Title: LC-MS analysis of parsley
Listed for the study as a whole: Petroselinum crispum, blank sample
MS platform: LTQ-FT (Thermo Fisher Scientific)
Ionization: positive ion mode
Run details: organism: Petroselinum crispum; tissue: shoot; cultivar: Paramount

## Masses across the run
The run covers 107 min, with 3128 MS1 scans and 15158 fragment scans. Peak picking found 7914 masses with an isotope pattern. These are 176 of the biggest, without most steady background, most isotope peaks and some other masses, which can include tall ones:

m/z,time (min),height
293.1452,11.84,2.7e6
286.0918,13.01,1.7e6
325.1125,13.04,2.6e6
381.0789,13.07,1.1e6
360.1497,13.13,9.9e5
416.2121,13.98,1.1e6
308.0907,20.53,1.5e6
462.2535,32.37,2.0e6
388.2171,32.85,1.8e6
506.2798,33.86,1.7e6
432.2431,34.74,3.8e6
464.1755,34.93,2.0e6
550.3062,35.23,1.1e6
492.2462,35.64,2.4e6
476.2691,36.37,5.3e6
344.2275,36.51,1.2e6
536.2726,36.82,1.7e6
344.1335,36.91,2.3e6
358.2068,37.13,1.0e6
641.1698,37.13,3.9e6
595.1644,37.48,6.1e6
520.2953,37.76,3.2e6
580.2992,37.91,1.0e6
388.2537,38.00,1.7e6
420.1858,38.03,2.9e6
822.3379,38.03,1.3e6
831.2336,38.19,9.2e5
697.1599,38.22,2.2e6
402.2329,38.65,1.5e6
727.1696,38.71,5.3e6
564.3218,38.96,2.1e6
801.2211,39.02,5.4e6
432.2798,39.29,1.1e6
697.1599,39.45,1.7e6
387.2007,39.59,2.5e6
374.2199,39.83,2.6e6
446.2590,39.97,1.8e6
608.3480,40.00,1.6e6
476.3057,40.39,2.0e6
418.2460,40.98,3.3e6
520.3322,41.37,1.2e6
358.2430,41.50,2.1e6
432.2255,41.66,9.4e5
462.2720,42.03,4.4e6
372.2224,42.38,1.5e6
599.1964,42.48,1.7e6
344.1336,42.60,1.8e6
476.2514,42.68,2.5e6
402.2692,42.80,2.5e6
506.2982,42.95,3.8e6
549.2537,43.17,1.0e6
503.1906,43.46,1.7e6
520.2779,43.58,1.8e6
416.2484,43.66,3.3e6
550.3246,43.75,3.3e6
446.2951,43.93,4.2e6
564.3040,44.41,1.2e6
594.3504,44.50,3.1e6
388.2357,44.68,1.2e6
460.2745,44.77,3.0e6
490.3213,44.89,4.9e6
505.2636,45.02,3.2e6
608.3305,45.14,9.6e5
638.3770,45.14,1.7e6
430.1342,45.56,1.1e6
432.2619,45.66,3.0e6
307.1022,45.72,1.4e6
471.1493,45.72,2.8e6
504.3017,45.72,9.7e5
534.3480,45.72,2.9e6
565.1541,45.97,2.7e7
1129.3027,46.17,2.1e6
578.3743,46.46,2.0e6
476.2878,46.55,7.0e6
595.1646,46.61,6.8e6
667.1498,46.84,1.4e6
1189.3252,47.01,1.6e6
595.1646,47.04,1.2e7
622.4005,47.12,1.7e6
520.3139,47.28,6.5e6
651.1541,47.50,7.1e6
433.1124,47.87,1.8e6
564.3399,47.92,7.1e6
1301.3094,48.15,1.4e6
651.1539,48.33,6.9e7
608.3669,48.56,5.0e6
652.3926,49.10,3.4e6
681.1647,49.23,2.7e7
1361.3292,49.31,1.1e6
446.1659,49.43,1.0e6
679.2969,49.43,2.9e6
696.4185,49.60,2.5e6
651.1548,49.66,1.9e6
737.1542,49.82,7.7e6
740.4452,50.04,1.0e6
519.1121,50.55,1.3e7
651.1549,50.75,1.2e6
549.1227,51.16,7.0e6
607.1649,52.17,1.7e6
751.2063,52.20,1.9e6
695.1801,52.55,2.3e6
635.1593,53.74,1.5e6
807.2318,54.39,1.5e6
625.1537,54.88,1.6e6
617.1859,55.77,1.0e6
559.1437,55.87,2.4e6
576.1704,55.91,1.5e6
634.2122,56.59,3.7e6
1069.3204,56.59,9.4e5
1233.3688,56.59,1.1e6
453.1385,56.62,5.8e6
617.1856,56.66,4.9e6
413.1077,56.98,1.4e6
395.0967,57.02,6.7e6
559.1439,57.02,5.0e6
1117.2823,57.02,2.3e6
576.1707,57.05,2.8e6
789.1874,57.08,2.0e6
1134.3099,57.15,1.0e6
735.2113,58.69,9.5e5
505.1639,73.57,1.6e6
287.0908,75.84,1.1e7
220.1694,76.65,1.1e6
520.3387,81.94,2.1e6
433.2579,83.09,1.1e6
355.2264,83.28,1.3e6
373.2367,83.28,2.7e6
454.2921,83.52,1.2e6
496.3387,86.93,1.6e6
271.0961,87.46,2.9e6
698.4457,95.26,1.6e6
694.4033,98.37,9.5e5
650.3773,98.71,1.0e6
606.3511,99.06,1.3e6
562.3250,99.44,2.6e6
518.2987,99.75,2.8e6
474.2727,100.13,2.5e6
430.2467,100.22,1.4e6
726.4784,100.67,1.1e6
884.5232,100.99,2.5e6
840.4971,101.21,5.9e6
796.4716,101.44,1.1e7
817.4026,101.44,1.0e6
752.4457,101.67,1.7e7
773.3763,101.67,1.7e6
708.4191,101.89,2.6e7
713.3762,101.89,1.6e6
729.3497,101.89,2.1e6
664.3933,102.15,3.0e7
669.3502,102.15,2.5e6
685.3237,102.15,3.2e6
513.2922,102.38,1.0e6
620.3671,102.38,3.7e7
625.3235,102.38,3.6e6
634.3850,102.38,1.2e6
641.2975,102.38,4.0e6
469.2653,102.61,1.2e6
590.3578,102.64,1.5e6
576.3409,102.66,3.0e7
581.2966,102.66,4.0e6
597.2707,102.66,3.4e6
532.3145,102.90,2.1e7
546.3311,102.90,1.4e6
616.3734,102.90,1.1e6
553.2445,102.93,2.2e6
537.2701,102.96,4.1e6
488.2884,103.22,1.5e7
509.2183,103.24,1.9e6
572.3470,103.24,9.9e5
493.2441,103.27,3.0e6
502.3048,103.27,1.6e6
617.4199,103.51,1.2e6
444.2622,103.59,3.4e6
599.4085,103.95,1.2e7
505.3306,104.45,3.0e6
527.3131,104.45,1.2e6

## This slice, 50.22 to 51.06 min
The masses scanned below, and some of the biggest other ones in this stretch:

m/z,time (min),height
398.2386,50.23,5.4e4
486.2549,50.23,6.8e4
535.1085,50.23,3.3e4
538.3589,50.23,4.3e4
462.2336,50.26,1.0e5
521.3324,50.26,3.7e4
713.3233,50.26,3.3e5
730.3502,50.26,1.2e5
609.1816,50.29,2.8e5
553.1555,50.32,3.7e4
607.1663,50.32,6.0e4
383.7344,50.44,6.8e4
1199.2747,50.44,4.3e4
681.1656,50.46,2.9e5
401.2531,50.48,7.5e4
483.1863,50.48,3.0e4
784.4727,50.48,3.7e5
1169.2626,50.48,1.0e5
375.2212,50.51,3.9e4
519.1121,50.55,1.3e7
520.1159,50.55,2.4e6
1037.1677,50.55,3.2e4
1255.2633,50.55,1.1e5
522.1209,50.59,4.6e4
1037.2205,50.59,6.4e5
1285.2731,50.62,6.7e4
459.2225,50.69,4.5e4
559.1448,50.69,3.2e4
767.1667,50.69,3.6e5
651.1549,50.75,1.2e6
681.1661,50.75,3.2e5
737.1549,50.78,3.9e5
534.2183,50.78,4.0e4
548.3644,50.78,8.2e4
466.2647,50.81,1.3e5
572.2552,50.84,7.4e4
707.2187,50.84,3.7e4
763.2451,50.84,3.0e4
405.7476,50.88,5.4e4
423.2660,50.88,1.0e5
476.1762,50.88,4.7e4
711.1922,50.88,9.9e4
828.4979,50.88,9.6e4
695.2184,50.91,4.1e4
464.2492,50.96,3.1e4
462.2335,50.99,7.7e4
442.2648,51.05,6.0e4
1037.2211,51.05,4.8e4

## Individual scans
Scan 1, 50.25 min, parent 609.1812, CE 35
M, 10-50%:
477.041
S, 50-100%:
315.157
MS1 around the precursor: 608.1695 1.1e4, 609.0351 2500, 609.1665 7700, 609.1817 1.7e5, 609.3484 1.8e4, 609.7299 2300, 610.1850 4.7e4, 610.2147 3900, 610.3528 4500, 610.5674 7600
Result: Ion formula probably C28H33O15+. A better scan would help confirm this.

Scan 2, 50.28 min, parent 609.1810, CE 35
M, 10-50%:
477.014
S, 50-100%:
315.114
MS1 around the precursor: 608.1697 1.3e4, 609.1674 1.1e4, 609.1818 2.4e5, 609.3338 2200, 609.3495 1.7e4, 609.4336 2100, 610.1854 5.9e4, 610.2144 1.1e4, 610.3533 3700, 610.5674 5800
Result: Ion formula probably C28H33O15+. A better scan would help confirm this.

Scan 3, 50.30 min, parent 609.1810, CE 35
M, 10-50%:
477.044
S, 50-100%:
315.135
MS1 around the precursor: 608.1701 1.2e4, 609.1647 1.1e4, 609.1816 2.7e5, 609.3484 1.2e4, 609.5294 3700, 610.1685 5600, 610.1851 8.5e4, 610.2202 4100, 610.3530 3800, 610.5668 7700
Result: Ion formula probably C28H33O15+. A better scan would help confirm this.

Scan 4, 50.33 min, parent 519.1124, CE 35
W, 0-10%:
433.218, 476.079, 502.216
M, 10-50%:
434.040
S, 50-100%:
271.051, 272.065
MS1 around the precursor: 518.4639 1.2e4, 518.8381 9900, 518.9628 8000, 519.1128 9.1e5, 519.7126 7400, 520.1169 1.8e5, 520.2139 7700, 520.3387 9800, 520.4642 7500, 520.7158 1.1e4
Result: Ranked ion formulas (unconfirmed): C18H24N4O12P+ 0.11. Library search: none.

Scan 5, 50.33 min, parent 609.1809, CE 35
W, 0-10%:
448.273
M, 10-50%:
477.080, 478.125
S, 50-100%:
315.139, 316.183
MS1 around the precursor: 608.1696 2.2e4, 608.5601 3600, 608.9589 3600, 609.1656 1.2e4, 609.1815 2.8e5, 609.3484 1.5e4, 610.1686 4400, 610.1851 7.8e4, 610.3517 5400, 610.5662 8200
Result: Ion formula probably C28H33O15+. Confidence 0.66.
Fragment ions:
315.139 C22H19O2+
316.183 C23H24O+•
477.080 C25H17O10+
478.125 C26H22O9+•
Ranked candidates for C28H32O15 [M+H]+:
Diosmin, COc1ccc(-c2cc(=O)c3c(O)cc(OC4OC(COC5OC(C)C(O)C(O)C5O)C(O)C(O)C4O)cc3o2)cc1O (0.15)
something else (0.85)

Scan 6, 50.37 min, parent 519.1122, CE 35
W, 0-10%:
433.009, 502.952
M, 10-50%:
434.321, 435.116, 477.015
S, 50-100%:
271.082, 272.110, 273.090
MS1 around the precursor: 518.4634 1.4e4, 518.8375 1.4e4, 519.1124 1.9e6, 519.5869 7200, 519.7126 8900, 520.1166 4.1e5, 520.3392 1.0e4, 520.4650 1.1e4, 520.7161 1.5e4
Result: Ranked ion formulas (unconfirmed): C18H24N4O12P+ 0.16. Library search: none.

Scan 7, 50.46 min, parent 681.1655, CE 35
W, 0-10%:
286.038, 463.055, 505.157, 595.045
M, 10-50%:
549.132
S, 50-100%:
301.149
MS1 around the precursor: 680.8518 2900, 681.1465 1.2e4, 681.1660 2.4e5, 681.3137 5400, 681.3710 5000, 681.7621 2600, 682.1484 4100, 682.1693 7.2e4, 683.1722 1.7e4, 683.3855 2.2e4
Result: Ion formula probably C30H33O18+. A better scan would help confirm this.

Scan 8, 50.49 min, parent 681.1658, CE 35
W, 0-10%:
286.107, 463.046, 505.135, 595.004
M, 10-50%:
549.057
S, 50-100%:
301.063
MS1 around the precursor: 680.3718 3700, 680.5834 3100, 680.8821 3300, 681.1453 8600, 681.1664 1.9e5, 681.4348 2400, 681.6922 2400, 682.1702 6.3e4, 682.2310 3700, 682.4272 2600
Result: Ion formula probably C30H33O18+. A better scan would help confirm this.

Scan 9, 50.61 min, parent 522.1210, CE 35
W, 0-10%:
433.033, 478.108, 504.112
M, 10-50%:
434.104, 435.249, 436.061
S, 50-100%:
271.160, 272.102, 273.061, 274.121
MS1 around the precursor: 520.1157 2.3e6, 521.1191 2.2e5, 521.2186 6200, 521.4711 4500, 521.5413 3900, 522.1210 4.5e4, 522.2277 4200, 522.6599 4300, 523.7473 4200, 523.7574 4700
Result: Ranked ion formulas (unconfirmed): C19H28N3O10S2+ 0.11. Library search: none. The spectrum may be mixed.

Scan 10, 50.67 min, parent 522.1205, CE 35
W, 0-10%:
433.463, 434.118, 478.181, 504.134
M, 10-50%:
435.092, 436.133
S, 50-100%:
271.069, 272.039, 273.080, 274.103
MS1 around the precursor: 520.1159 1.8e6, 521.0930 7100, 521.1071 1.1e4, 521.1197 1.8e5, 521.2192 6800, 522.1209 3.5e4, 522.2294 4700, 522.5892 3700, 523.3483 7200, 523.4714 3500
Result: Ranked ion formulas (unconfirmed): C21H25NNaO13+ 0.11. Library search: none. The spectrum may be mixed.

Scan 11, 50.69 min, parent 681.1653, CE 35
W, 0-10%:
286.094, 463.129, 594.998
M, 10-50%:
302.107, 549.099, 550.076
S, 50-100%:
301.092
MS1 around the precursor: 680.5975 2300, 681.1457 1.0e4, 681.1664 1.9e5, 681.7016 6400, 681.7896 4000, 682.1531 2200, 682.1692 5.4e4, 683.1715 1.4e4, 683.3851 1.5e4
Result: Ion formula probably C30H33O18+. A better scan would help confirm this. Confidence 0.73.
Fragment ions:
301.092 C13H17O8+
550.076 C27H18O13+•
Ranked candidates for C30H32O18 [M+H]+:
Chrysoeriol 7-O-(6''-malonyl-apiosyl-glucoside), COc1cc(-c2cc(=O)c3c(O)cc(OC4OC(COC(=O)CC(=O)O)C(O)C(O)C4OC4OCC(O)(CO)C4O)cc3o2)ccc1O (0.10)
something else (0.90)

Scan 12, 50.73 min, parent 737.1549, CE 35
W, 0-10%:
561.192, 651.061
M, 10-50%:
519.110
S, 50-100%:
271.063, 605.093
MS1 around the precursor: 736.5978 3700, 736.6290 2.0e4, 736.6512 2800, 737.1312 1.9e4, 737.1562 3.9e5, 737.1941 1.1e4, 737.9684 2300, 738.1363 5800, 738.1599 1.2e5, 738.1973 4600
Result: Ranked ion formulas (unconfirmed): C26H34N4O19P+ 0.09. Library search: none.

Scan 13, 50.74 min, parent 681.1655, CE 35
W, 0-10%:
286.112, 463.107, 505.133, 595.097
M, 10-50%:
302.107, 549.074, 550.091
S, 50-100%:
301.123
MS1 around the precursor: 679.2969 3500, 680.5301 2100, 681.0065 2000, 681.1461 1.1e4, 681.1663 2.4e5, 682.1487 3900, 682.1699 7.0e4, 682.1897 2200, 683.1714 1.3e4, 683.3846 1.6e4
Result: Ion formula probably C30H33O18+. A better scan would help confirm this. Confidence 0.73.
Fragment ions:
301.123 C21H17O2+
549.074 C20H21O18+
Ranked candidates for C30H32O18 [M+H]+:
Chrysoeriol 7-O-(6''-malonyl-apiosyl-glucoside), COc1cc(-c2cc(=O)c3c(O)cc(OC4OC(COC(=O)CC(=O)O)C(O)C(O)C4OC4OCC(O)(CO)C4O)cc3o2)ccc1O (0.10)
something else (0.90)

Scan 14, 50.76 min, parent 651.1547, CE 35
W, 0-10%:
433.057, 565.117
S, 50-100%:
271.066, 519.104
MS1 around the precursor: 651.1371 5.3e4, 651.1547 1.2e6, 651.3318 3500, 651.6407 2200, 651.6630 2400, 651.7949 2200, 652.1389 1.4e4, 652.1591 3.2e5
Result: Ion formula probably C29H31O17+. Confidence 0.65.
Fragment ions:
271.066 C8H15O10+
565.117 C25H25O15+
Ranked candidates for C29H30O17 [M+H]+:
Malonylapiin, O=C(O)CC(=O)OCC1OC(Oc2cc(O)c3c(=O)cc(-c4ccc(O)cc4)oc3c2)C(OC2OCC(O)(CO)C2O)C(O)C1O (0.22)
something else (0.78)

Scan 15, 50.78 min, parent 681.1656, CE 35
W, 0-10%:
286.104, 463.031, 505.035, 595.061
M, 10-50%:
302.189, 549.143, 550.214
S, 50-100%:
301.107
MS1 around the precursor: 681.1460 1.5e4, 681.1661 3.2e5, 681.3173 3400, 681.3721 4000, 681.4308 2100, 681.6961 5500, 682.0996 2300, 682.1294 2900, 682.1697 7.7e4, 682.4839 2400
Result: Ion formula probably C30H33O18+. A better scan would help confirm this. Confidence 0.73.
Fragment ions:
301.107 C17H17O5+
549.143 C22H29O16+
Ranked candidates for C30H32O18 [M+H]+:
Chrysoeriol 7-O-(6''-malonyl-apiosyl-glucoside), COc1cc(-c2cc(=O)c3c(O)cc(OC4OC(COC(=O)CC(=O)O)C(O)C(O)C4OC4OCC(O)(CO)C4O)cc3o2)ccc1O (0.10)
something else (0.90)

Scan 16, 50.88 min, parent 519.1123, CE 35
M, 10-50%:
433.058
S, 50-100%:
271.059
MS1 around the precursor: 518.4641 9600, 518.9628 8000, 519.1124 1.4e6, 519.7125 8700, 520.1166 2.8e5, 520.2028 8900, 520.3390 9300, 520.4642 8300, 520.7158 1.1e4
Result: Ion formula probably C24H23O13+. Confidence 0.64.
Fragment ions:
271.059 C15H11O5+
Ranked candidates:
Pelargonidin 3-O-(6-O-malonyl-glucoside), O=C(O)CC(=O)OCC1OC(Oc2cc3c(O)cc(O)cc3[o+]c2-c2ccc(O)cc2)C(O)C(O)C1O as [M]+ (0.13)
Malonylgenistin, O=C(O)CC(=O)OCC1OC(Oc2cc(O)c3c(=O)c(-c4ccc(O)cc4)coc3c2)C(O)C(O)C1O as [M+H]+ (0.07)
O=C(O)CC(=O)OCC1OC(Oc2cc(O)c3c(=O)cc(-c4ccc(O)cc4)oc3c2)C(O)C(O)C1O as [M+H]+ (0.07)
something else (0.73)

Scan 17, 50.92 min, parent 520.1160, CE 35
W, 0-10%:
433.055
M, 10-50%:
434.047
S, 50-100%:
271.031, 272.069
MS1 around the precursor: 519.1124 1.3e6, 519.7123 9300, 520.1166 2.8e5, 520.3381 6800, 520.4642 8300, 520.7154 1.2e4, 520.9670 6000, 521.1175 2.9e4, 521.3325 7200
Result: Ranked ion formulas (unconfirmed): C27H23FN3O3S2+ 0.35. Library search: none.

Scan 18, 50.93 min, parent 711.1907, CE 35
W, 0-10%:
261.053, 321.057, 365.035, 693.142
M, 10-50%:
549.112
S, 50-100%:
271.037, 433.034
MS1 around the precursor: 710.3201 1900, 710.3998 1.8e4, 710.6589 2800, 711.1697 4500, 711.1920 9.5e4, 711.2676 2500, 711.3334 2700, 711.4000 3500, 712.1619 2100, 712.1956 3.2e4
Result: Ranked ion formulas (unconfirmed): C34H32N4NaO12+ 0.12. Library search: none.

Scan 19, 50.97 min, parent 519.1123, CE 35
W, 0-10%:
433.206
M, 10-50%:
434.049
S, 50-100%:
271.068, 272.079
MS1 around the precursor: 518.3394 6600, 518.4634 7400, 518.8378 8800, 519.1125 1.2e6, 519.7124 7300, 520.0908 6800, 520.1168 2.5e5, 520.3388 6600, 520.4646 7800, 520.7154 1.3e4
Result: Ranked ion formulas (unconfirmed): C18H24N4O12P+ 0.12. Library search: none.

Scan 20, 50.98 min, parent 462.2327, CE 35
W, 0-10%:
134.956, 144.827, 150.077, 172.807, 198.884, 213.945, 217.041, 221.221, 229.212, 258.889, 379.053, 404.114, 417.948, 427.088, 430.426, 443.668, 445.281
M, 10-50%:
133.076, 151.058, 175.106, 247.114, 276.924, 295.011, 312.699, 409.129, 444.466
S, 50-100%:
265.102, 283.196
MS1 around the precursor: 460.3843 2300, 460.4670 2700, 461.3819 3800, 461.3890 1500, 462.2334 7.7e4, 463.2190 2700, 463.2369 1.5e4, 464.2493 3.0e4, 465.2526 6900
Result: No confident formula. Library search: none.

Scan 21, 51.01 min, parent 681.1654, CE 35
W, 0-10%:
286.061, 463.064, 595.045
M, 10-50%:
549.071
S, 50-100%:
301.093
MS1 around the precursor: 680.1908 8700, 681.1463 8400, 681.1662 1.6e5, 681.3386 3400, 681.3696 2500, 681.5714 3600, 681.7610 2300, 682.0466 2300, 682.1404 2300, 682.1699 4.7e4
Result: Ranked ion formulas (unconfirmed): C24H34N4O17P+ 0.16. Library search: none.

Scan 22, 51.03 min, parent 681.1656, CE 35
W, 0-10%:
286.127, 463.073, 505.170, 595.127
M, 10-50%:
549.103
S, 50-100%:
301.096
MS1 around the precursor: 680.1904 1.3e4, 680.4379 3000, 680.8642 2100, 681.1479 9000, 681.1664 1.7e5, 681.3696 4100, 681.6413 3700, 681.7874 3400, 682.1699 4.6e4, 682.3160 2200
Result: Ranked ion formulas (unconfirmed): C22H39N2O18P2+ 0.19. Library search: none.

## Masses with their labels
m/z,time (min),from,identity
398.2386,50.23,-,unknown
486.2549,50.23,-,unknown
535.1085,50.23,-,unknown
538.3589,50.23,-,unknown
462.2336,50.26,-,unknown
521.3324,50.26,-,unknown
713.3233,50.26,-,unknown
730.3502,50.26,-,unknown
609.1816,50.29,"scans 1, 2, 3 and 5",tentatively C28H33O15+
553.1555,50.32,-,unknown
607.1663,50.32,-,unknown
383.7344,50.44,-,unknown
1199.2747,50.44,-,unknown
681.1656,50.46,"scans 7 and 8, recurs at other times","tentatively C30H33O18+ (perhaps background, or a peak's tail)"
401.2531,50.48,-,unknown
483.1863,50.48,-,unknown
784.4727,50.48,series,"probably an ethoxylated polymer, in a series 44.026 Da apart in neutral mass"
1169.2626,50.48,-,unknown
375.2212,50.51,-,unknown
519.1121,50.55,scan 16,tentatively C24H23O13+
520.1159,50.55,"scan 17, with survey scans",probably an isotope peak of 519.1121
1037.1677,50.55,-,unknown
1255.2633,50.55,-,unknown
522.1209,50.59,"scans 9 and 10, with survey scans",probably an isotope peak of 519.1121
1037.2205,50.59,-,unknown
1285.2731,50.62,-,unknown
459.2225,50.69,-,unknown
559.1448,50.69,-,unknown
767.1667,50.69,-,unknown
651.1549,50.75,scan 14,tentatively C29H31O17+
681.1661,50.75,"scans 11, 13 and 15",tentatively C30H33O18+
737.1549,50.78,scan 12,unknown
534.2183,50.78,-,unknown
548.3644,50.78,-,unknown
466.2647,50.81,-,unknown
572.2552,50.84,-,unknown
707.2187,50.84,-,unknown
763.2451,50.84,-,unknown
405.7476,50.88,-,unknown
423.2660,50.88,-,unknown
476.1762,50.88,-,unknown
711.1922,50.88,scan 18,unknown
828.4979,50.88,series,"probably an ethoxylated polymer, in a series 44.026 Da apart in neutral mass"
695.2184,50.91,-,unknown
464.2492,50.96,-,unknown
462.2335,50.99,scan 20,unknown
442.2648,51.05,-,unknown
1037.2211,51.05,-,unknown